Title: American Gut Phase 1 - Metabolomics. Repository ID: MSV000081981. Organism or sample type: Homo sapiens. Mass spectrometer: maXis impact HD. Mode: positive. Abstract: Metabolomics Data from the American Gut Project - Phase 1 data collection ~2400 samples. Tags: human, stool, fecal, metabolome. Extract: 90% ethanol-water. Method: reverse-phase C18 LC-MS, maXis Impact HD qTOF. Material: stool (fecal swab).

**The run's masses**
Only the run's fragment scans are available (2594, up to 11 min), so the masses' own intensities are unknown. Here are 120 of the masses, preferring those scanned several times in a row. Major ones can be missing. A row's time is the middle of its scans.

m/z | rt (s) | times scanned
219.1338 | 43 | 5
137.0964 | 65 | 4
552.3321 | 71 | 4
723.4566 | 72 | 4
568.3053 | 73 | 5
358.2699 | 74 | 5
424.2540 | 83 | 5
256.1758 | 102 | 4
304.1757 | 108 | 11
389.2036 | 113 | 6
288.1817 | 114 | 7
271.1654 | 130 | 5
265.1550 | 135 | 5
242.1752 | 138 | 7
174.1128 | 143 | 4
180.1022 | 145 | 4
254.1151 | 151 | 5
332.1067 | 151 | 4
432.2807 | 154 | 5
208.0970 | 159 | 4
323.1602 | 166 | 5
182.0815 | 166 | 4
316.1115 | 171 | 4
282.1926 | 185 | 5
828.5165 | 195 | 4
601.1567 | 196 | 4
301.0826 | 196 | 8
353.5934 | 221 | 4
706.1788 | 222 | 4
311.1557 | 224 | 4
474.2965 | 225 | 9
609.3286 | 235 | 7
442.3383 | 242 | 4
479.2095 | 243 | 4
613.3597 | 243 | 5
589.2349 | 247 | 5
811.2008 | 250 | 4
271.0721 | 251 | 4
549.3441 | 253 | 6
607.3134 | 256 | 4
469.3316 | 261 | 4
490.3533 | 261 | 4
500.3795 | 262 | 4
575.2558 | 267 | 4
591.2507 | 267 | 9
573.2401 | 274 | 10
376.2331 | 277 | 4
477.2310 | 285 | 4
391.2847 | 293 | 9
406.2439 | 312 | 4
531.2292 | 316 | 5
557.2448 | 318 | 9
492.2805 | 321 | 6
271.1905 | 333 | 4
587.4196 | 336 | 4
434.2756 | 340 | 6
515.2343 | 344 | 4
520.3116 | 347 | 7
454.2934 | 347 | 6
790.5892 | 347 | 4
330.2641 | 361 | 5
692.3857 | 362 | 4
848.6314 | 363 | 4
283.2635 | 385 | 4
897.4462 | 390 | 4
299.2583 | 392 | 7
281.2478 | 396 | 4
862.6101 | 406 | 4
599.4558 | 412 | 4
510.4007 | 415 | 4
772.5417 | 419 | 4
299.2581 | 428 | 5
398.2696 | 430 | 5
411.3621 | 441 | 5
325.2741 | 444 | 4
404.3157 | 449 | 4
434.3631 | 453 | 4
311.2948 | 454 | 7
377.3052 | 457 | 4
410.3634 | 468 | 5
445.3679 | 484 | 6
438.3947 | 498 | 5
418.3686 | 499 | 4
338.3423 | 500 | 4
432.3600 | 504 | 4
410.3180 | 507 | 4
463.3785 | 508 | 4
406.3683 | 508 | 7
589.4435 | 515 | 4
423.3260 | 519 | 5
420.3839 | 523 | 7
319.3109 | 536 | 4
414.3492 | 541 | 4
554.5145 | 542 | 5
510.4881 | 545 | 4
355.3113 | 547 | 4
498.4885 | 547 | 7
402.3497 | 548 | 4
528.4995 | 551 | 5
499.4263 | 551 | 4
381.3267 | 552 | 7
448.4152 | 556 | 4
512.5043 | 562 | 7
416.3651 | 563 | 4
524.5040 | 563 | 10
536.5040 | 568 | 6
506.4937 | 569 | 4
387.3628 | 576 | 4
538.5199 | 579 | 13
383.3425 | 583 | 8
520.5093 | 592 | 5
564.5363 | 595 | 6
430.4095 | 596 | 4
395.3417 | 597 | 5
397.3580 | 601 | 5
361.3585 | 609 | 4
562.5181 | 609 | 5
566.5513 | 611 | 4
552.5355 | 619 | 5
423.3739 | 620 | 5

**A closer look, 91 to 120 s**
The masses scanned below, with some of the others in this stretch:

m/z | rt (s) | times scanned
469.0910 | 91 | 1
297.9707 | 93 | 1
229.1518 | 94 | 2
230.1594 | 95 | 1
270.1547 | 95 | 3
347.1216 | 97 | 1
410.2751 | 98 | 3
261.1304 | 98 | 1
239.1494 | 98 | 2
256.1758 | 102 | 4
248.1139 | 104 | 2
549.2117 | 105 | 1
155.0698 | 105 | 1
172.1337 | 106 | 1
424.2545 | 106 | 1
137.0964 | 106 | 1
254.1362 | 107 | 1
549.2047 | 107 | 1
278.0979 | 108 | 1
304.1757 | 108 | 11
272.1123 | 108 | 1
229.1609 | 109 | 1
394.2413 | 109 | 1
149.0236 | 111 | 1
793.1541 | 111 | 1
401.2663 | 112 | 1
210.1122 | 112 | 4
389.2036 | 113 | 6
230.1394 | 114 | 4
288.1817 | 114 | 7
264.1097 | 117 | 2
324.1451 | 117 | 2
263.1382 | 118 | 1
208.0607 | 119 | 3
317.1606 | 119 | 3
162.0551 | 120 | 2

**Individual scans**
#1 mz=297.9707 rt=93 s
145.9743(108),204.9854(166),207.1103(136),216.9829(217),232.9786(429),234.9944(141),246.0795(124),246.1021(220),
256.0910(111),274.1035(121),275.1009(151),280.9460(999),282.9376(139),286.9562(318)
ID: Not annotated.

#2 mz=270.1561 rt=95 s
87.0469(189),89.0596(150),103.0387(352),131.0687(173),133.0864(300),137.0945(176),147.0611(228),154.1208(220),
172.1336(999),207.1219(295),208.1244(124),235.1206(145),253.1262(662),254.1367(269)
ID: Low-mass fragments fit 133.0864 C6H13O3+, 89.0596 C4H9O2+.

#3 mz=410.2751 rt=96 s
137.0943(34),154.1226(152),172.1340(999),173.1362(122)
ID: Ranked ion formulas (unconfirmed): C19H40NO8+, score 0.70. Under C19H40NO8+: fragment formulas: 172.1340 C9H18NO2+, 154.1226 C9H16NO+.

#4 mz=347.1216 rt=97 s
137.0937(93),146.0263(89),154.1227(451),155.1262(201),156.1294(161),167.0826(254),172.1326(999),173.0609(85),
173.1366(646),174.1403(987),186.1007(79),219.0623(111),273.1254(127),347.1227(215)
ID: Low-mass fragments fit 154.1227 C9H16NO+.

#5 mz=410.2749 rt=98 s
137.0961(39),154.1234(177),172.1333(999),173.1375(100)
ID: Ranked ion formulas (unconfirmed): C19H40NO8+, score 0.76. Under C19H40NO8+: fragment formulas: 172.1333 C9H18NO2+, 154.1234 C9H16NO+.

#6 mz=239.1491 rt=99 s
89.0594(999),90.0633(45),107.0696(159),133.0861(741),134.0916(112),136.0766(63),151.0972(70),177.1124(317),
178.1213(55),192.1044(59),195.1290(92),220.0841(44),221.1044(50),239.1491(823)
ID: [M+H]+ of C10H22O6, probably pentaethylene glycol, OCCOCCOCCOCCOCCO. Likely class: Organooxygen compounds. This scan alone may not settle the call.
Peaks:
239.1491 C10H23O6+ precursor
177.1124 C8H17O4+ (piece *CCOCCOCCOCCO)
151.0972 C6H15O4+ (piece *OCCOCCOCCO)
133.0861 C6H13O3+ (piece *CCOCCOCCO)
107.0696 C4H11O3+ (piece *OCCOCCO)
89.0594 C4H9O2+ (piece *CCOCCO)
Candidates for C10H22O6 [M+H]+, with the chance of each:
pentaethylene glycol, OCCOCCOCCOCCOCCO 0.86
none of these 0.14

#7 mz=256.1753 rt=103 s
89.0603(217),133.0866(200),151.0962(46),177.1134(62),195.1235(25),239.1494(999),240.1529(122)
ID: Comes out with scan 6, and together they fit one molecule, C10H22O6, as [M+H]+ there and [M+NH4]+ here. [M+NH4]+ of C10H22O6, probably pentaethylene glycol, OCCOCCOCCOCCOCCO. Likely class: Organooxygen compounds.
Peaks:
239.1494 C10H23O6+ loss of NH3
151.0962 C6H15O4+ (piece *OCCOCCOCCO)
133.0866 C6H13O3+ (piece *CCOCCOCCO)
89.0603 C4H9O2+ (piece *CCOCCO)
Candidates for C10H22O6 [M+NH4]+, with the chance of each:
pentaethylene glycol, OCCOCCOCCOCCOCCO 0.76
none of these 0.24

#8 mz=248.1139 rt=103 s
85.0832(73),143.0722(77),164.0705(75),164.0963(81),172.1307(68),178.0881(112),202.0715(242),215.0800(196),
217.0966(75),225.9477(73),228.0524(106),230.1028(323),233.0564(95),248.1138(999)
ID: Mass differences fit H2O to 230.1028, C2H6O to 202.0715.

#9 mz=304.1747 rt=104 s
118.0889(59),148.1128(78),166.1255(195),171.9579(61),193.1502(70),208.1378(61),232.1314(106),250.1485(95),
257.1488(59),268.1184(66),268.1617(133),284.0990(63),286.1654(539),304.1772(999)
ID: Tentative composition C14H26NO6+. This scan alone may not settle the call.

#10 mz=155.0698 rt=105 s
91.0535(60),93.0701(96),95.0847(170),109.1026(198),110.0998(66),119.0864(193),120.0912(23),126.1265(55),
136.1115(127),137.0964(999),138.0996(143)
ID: Low-mass fragments fit 93.0701 C7H9+.

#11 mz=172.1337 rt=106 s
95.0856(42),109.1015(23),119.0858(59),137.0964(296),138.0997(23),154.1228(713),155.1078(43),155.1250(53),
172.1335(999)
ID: gabapentin, C9H17NO2, [M+H]+, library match (level 2). SMILES NCC1(CC(=O)O)CCCCC1.
Peaks:
172.1335 C9H18NO2+ precursor
155.1078 C9H15O2+ loss of NH3
154.1228 C9H16NO+ loss of H2O
137.0964 C9H13O+ loss of H2O + NH3
119.0858 C9H11+ loss of 2 H2O + NH3

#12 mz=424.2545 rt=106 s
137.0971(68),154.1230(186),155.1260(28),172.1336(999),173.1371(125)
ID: Ranked ion formulas (unconfirmed): C19H38NO9+, score 0.48. Low-mass fragments fit 172.1336 C9H18NO2+, 154.1230 C9H16NO+.

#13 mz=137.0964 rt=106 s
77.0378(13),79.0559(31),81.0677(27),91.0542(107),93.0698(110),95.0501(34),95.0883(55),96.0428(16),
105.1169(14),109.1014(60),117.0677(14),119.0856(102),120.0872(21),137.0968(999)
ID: Ion formula C9H13O+; adduct and structure open. This scan alone may not settle the call.
Peaks:
137.0968 C9H13O+ precursor
119.0856 C9H11+ loss of H2O
109.1014 C8H13+ loss of CO
95.0501 C6H7O+ loss of C3H6
93.0698 C7H9+ loss of C2H4O
91.0542 C7H7+ loss of C2H6O
77.0378 C6H5+ loss of C3H8O
Candidates for C9H12O [M+H]+, with the chance of each:
4-ethenylcyclohexene-1-carbaldehyde, C=CC1CC=C(C=O)CC1 0.07
cycloocta-1,5-diene-1-carbaldehyde, O=CC1=CCCC=CCC1 0.04
2-cyclopropyl-3-methylcyclopent-2-en-1-one, CC1=C(C2CC2)C(=O)CC1 0.03
none of these 0.86

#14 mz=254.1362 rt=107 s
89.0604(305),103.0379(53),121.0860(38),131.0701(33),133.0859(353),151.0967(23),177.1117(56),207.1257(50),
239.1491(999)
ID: Tentative composition C11H21NNaO4+. This ion alone may not settle the call. Much of the strong signal is not assigned to this ion.

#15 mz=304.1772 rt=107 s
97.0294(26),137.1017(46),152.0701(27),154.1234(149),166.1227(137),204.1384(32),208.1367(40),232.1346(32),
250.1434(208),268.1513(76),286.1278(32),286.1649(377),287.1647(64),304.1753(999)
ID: C14H26NO6+; most likely C14H25NO6 as [M+H]+. No structure assigned.
Peaks:
304.1753 C14H26NO6+ precursor
286.1649 C14H24NO5+ loss of H2O
250.1434 C14H20NO3+ loss of 3 H2O
204.1384 C13H18NO+
166.1227 C10H16NO+
154.1234 C9H16NO+
152.0701 C8H10NO2+
97.0294 C5H5O2+
Candidates for C14H25NO6 [M+H]+, with the chance of each:
O=C(O)CC1(CNCC2(O)OCC(O)C2O)CCCCC1 (in silico) 0.14
CC(C)CC1CC(=O)N(CC2(O)OCC(O)C(O)C2O)C1 0.03
none of these 0.83

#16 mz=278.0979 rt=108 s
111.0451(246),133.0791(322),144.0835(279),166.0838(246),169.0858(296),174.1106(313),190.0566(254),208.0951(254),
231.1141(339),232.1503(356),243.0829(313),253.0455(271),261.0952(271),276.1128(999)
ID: No annotation.

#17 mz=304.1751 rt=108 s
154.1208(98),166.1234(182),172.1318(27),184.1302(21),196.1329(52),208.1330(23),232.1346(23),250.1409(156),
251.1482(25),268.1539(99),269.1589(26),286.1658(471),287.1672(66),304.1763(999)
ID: C14H26NO6+; most likely C14H25NO6 as [M+H]+. No structure assigned.
Peaks:
304.1763 C14H26NO6+ precursor
286.1658 C14H24NO5+ loss of H2O
268.1539 C14H22NO4+ loss of 2 H2O
208.1330 C12H18NO2+
196.1329 C11H18NO2+
166.1234 C10H16NO+
Candidates for C14H25NO6 [M+H]+, with the chance of each:
O=C(O)CC1(CNCC2(O)OCC(O)C2O)CCCCC1 (in silico) 0.14
CC(C)CC1CC(=O)N(CC2(O)OCC(O)C(O)C2O)C1 0.03
none of these 0.83

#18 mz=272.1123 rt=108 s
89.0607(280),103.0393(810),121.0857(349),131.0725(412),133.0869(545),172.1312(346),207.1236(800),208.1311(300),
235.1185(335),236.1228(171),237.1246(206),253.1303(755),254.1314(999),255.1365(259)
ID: Low-mass fragments fit 121.0857 C5H13O3+, 103.0393 C4H7O3+.

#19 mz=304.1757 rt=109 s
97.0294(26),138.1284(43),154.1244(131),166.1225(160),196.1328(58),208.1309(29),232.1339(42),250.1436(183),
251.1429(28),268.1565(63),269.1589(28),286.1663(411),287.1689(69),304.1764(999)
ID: C14H26NO6+; most likely C14H25NO6 as [M+H]+. No structure assigned.
Peaks:
304.1764 C14H26NO6+ precursor
286.1663 C14H24NO5+ loss of H2O
250.1436 C14H20NO3+ loss of 3 H2O
232.1339 C14H18NO2+
196.1328 C11H18NO2+
166.1225 C10H16NO+
138.1284 C9H16N+
97.0294 C5H5O2+
Candidates for C14H25NO6 [M+H]+, with the chance of each:
O=C(O)CC1(CNCC2(O)OCC(O)C2O)CCCCC1 (in silico) 0.14
CC(C)CC1CC(=O)N(CC2(O)OCC(O)C(O)C2O)C1 0.03
none of these 0.83

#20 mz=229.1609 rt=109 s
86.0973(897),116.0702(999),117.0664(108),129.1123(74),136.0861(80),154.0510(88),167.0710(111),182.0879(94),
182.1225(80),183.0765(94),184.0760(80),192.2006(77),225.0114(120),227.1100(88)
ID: Unknown.

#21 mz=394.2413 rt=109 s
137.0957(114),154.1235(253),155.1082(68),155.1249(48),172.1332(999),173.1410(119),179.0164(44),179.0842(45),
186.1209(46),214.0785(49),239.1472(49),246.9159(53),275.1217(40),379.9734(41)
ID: Ranked ion formulas (unconfirmed): C22H36NO3S+, score 0.52. The first would be C22H35NO3S as [M+H]+. Under C22H36NO3S+: fragment formulas: 239.1472 C14H23OS+, 179.0164 C9H7O2S+, 172.1332 C9H18NO2+, 154.1235 C9H16NO+, 137.0957 C9H13O+.

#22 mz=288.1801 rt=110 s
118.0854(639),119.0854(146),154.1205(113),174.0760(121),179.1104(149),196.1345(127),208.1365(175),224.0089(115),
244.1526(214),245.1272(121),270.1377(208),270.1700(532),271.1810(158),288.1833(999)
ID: Mass differences fit H2O to 270.1700.

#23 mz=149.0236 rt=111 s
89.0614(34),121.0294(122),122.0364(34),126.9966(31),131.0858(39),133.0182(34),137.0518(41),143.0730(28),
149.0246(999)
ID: Tentative composition C8H5O3+.

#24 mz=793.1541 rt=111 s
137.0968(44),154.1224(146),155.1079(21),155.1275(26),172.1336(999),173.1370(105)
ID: Low-mass fragments fit 172.1336 C9H18NO2+, 154.1224 C9H16NO+.

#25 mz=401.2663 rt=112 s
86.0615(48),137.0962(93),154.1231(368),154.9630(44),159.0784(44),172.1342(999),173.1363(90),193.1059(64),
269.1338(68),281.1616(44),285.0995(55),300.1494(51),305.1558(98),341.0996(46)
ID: Low-mass fragments fit 154.1231 C9H16NO+, 137.0962 C9H13O+.

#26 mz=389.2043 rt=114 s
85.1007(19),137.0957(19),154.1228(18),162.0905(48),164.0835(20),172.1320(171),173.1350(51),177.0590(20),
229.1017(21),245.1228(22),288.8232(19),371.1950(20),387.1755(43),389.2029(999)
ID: Mass differences fit H2O to 371.1950. Low-mass fragments fit 154.1228 C9H16NO+.

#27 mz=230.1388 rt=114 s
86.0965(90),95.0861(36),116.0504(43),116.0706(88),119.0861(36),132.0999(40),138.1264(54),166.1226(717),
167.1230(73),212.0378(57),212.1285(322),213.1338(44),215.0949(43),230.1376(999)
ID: C11H20NO4+; most likely C11H19NO4 as [M+H]+. No structure assigned.
Peaks:
230.1376 C11H20NO4+ precursor
212.1285 C11H18NO3+ loss of H2O
166.1226 C10H16NO+ loss of CH2O2 + H2O
119.0861 C9H11+
116.0706 C5H10NO2+
116.0504 C8H6N+
95.0861 C7H11+
86.0965 C5H12N+
Candidates for C11H19NO4 [M+H]+, with the chance of each:
O=C(O)CNCC1(CC(=O)O)CCCCC1 (in silico) 0.13
CCCCCCC(=CC(=O)O)NCC(=O)O (in silico) 0.03
none of these 0.84

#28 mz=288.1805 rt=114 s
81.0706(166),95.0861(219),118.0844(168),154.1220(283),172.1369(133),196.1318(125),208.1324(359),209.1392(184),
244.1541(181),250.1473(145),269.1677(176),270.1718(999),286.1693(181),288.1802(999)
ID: Ion formula C14H26NO5+; adduct and structure open. This scan alone may not settle the call.

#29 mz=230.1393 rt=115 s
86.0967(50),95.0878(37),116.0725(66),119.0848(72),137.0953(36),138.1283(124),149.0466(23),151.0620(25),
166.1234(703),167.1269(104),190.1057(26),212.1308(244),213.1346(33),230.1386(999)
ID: Tentative composition C11H20NO4+. This scan alone may not settle the call.
Peaks:
230.1386 C11H20NO4+ precursor
166.1234 C10H16NO+ loss of CH2O2 + H2O
138.1283 C9H16N+ loss of C2H4O4
137.0953 C9H13O+ loss of C2H7NO3
119.0848 C9H11+
86.0967 C5H12N+

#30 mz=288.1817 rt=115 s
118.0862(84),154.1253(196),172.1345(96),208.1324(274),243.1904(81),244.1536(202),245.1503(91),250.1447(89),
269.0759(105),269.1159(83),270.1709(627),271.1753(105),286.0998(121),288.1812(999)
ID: Mass differences fit H2O to 270.1709. Low-mass fragments fit 118.0862 C5H12NO2+.

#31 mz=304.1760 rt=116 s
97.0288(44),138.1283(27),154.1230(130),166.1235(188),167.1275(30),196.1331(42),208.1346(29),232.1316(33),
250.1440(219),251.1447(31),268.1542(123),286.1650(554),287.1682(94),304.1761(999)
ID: Ion formula C14H26NO6+; adduct and structure open.
Peaks:
304.1761 C14H26NO6+ precursor
286.1650 C14H24NO5+ loss of H2O
268.1542 C14H22NO4+ loss of 2 H2O
250.1440 C14H20NO3+ loss of 3 H2O
196.1331 C11H18NO2+
166.1235 C10H16NO+
154.1230 C9H16NO+
138.1283 C9H16N+
97.0288 C5H5O2+

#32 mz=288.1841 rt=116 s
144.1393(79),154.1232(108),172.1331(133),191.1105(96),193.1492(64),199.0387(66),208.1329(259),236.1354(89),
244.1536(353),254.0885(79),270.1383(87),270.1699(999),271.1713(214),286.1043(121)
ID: Low-mass fragments fit 154.1232 C9H16NO+.

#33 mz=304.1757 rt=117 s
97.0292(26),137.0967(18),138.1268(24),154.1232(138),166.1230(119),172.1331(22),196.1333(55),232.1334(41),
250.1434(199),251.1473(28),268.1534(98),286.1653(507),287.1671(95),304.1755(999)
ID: Ion formula C14H26NO6+; adduct and structure open.
Peaks:
304.1755 C14H26NO6+ precursor
286.1653 C14H24NO5+ loss of H2O
250.1434 C14H20NO3+ loss of 3 H2O
232.1334 C14H18NO2+
196.1333 C11H18NO2+
172.1331 C9H18NO2+
166.1230 C10H16NO+
154.1232 C9H16NO+
97.0292 C5H5O2+

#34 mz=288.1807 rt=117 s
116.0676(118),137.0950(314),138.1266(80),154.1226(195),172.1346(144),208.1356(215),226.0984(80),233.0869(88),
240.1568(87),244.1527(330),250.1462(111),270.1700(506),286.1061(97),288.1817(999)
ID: Tentative composition C14H26NO5+.

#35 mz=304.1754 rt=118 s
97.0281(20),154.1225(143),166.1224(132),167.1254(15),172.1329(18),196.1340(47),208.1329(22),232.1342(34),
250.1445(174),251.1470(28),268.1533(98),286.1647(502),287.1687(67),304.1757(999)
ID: C14H26NO6+; most likely C14H25NO6 as [M+H]+. No structure assigned.
Peaks:
304.1757 C14H26NO6+ precursor
286.1647 C14H24NO5+ loss of H2O
250.1445 C14H20NO3+ loss of 3 H2O
232.1342 C14H18NO2+
208.1329 C12H18NO2+
196.1340 C11H18NO2+
166.1224 C10H16NO+
154.1225 C9H16NO+
Candidates for C14H25NO6 [M+H]+, with the chance of each:
O=C(O)CC1(CNCC2(O)OCC(O)C2O)CCCCC1 (in silico) 0.14
CC(C)CC1CC(=O)N(CC2(O)OCC(O)C(O)C2O)C1 0.03
none of these 0.83

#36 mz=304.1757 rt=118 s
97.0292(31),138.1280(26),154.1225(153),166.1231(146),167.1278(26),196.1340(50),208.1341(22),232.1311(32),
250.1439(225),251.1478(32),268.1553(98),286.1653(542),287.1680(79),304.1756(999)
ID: C14H26NO6+; most likely C14H25NO6 as [M+H]+. No structure assigned.
Peaks:
304.1756 C14H26NO6+ precursor
286.1653 C14H24NO5+ loss of H2O
268.1553 C14H22NO4+ loss of 2 H2O
250.1439 C14H20NO3+ loss of 3 H2O
208.1341 C12H18NO2+
196.1340 C11H18NO2+
166.1231 C10H16NO+
154.1225 C9H16NO+
138.1280 C9H16N+
97.0292 C5H5O2+
Candidates for C14H25NO6 [M+H]+, with the chance of each:
O=C(O)CC1(CNCC2(O)OCC(O)C2O)CCCCC1 (in silico) 0.14
CC(C)CC1CC(=O)N(CC2(O)OCC(O)C(O)C2O)C1 0.03
none of these 0.83

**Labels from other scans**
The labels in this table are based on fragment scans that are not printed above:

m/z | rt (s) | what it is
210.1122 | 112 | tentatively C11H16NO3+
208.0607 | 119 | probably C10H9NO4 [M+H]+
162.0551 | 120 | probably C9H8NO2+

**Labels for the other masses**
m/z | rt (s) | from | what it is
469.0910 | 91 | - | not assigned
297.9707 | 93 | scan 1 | not assigned
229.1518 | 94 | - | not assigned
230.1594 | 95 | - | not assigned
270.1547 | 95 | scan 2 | not assigned
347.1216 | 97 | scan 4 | not assigned
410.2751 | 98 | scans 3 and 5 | not assigned
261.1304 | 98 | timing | probably [M+Na]+ of the molecule that gives 239.1494 (likely pentaethylene glycol), usually a lab contaminant
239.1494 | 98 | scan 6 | likely pentaethylene glycol, C10H22O6 [M+H]+, usually a lab contaminant
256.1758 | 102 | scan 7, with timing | probably [M+NH4]+ of the molecule that gives 239.1494 (likely pentaethylene glycol), usually a lab contaminant
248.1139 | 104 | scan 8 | not assigned
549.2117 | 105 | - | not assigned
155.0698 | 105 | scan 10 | not assigned
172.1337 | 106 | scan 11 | putatively gabapentin, C9H17NO2 [M+H]+
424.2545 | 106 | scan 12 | not assigned
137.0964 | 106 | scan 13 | probably C9H13O+
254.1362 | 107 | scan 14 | tentatively C11H21NNaO4+ (the spectrum may be mixed)
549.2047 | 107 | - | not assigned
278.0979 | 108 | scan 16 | not assigned
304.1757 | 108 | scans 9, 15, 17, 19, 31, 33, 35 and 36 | probably C14H25NO6 [M+H]+
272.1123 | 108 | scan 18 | not assigned
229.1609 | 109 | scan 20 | not assigned
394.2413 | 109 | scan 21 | not assigned
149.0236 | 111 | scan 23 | tentatively C8H5O3+
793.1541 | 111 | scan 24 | not assigned
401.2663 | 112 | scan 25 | not assigned
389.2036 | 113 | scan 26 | not assigned
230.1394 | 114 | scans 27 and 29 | probably C11H19NO4 [M+H]+
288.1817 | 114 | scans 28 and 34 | probably C14H26NO5+
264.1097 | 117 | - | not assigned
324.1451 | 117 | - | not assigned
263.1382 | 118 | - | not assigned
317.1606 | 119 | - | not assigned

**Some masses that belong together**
- At 98 s, 3 masses probably come from one molecule, likely pentaethylene glycol (C10H22O6), usually a lab contaminant: 239.1494 [M+H]+, 261.1304 [M+Na]+ and 256.1758 [M+NH4]+.